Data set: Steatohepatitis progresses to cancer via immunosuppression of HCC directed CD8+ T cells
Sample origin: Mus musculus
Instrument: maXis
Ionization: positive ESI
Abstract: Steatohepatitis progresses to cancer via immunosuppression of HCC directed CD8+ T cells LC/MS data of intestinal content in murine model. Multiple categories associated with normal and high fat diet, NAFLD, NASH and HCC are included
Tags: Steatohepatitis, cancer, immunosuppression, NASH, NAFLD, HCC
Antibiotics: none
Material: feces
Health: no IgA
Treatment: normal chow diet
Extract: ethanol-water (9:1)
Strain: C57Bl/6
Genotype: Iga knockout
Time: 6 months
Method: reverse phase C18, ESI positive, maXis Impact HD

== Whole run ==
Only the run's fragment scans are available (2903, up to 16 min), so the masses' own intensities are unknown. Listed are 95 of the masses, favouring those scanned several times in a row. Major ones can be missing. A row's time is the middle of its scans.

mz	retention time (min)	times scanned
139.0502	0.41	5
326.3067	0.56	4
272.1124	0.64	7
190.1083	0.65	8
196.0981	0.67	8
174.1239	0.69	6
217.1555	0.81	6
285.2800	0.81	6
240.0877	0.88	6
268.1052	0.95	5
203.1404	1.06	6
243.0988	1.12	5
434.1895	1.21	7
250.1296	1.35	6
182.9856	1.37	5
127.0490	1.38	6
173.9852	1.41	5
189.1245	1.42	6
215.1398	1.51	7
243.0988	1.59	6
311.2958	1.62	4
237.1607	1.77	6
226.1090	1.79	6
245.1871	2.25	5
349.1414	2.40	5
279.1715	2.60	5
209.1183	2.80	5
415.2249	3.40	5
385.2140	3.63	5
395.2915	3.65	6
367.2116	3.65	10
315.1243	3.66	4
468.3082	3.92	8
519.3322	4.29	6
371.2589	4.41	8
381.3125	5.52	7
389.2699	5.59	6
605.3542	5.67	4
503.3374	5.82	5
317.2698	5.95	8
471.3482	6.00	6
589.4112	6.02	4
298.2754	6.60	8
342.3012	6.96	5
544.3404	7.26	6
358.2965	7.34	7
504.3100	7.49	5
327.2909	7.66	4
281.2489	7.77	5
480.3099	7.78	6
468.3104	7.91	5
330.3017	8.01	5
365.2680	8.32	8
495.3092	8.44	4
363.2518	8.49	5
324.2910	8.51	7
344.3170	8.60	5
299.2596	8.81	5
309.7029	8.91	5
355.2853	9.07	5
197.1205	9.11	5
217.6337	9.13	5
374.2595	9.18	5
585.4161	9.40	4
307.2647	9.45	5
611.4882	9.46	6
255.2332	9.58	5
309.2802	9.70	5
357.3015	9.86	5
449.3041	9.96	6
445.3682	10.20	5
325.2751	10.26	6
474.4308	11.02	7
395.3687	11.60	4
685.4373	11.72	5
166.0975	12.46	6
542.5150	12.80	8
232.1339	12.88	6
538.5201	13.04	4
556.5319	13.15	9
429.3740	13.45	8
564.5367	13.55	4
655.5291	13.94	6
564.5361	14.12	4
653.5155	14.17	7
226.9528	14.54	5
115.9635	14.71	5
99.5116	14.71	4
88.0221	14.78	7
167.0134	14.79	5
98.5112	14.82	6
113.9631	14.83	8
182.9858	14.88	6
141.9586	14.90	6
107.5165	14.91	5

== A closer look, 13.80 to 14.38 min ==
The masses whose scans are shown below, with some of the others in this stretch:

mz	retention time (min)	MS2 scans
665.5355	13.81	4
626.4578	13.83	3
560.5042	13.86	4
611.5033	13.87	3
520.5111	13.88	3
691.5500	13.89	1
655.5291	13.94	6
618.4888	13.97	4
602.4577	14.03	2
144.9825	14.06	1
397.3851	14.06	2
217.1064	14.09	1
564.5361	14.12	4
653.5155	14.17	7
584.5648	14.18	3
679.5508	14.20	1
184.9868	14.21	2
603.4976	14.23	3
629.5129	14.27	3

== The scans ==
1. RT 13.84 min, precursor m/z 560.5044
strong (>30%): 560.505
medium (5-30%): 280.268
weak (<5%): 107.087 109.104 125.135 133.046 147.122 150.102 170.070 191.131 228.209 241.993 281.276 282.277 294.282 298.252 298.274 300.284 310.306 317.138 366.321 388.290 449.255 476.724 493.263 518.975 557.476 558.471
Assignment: Ion formula probably C36H66NO3+. This scan alone may not settle the call.

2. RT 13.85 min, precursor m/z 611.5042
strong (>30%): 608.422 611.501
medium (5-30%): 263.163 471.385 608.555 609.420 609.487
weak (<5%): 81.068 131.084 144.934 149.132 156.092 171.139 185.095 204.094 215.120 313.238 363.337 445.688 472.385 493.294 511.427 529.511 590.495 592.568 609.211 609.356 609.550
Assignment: Ion formula probably C40H67O4+. This scan alone may not settle the call.

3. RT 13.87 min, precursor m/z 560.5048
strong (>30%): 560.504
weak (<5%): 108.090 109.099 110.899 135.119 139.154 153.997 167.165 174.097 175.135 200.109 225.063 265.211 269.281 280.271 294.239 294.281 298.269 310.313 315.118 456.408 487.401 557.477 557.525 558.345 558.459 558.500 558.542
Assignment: Composition C36H66NO3+; not identified further. This scan alone may not settle the call.

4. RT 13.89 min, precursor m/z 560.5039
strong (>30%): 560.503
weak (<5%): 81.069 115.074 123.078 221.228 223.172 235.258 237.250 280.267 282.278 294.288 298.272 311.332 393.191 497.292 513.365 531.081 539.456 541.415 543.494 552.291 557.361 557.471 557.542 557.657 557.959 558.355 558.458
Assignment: Composition C36H66NO3+; not identified further. This scan alone may not settle the call.

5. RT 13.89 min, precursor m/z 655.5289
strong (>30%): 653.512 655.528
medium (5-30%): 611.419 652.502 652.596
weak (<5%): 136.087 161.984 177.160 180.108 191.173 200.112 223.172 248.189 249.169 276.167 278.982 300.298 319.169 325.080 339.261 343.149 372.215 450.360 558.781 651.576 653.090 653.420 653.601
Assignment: Likely inorganic or metal-containing ion. This scan alone may not settle the call. (p = 0.77)

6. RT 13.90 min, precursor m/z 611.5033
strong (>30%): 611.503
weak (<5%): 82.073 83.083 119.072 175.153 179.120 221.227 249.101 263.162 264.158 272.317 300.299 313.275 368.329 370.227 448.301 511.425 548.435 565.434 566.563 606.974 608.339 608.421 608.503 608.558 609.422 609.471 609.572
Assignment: Ion formula probably C40H67O4+. This scan alone may not settle the call.

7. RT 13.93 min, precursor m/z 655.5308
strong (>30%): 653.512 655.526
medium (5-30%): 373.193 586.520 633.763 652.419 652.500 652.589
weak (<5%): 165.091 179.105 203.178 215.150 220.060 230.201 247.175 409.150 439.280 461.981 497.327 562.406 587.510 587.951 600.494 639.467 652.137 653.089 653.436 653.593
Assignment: Likely inorganic or metal-containing ion. This scan alone may not settle the call. (p = 0.73)

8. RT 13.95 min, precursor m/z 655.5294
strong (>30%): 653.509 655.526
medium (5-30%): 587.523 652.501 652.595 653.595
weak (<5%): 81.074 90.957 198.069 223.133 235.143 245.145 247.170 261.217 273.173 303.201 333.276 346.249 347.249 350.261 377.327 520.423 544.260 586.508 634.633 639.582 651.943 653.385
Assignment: Likely inorganic or metal-containing ion. This scan alone may not settle the call. (p = 0.75)

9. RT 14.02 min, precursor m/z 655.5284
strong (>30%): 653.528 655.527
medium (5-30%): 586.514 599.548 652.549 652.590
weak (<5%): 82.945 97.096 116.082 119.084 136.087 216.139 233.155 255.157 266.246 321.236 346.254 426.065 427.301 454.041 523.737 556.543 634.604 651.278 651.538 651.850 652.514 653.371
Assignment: Ion formula probably C40H72NaO5+. This scan alone may not settle the call.

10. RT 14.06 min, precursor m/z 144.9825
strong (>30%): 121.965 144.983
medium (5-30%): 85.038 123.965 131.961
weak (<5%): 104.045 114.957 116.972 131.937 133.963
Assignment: Likely inorganic or metal-containing ion. (p = 0.80)

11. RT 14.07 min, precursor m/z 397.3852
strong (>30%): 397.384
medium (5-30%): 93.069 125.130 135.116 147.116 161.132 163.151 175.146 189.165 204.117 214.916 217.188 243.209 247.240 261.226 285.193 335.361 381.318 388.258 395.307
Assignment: Composition C29H49+; not identified further. This scan alone may not settle the call.

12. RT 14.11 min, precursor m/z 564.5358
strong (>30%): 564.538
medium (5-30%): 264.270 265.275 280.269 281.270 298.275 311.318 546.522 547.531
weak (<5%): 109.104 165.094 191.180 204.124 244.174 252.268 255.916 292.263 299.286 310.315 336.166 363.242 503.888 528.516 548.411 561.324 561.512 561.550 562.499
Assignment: Mass differences fit H2O to 546.522.

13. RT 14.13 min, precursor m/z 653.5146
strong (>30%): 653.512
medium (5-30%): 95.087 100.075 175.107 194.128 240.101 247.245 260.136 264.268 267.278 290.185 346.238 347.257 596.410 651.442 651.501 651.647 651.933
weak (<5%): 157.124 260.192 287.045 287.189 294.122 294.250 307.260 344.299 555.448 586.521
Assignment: Ion formula probably C40H70NaO5+. This ion alone may not settle the call.

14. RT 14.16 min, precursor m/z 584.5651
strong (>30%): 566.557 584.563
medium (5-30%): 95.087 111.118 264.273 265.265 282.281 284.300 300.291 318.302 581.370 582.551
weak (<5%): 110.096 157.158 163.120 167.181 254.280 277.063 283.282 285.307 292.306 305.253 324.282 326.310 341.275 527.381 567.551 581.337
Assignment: Ion formula probably C36H74NO4+.

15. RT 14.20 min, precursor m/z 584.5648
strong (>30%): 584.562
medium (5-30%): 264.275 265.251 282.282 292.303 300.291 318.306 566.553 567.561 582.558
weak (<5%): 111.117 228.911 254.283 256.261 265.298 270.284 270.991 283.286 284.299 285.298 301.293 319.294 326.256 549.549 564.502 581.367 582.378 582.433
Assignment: Ion formula probably C36H74NO4+.

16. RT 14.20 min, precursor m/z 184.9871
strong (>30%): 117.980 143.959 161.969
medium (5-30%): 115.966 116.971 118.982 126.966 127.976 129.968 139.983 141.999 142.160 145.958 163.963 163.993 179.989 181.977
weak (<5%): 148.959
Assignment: Likely inorganic or metal-containing ion. (p = 0.80)

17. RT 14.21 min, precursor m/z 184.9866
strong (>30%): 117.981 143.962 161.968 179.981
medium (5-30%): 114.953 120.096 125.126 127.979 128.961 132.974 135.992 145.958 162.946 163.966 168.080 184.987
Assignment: Likely inorganic or metal-containing ion. (p = 0.80)

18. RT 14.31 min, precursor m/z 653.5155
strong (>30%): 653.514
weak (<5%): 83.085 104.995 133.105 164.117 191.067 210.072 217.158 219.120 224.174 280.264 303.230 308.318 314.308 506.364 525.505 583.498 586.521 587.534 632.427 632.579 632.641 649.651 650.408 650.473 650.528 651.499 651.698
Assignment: Ion formula probably C40H70NaO5+. This ion alone may not settle the call.

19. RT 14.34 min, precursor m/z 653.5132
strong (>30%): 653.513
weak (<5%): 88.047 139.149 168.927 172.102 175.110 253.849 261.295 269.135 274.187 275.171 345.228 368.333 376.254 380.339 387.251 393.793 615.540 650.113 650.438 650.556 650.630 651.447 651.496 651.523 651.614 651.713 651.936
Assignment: Ion formula probably C40H70NaO5+. This ion alone may not settle the call.

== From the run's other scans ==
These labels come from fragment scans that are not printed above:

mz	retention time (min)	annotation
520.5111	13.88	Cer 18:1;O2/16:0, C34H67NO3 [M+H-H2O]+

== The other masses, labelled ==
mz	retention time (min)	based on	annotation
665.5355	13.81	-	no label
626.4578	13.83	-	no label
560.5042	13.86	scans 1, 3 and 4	tentatively C36H66NO3+
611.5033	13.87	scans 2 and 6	tentatively C40H67O4+
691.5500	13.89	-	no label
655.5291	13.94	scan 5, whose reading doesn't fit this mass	no label
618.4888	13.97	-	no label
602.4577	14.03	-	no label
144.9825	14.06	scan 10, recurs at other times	probably an inorganic or metal-containing ion (perhaps background, or a peak's tail)
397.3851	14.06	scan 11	probably C29H49+
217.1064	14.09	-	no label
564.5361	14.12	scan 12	no label
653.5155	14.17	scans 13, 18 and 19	tentatively C40H70NaO5+
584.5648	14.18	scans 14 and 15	tentatively C36H74NO4+
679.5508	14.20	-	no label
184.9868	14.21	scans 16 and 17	probably an inorganic or metal-containing ion
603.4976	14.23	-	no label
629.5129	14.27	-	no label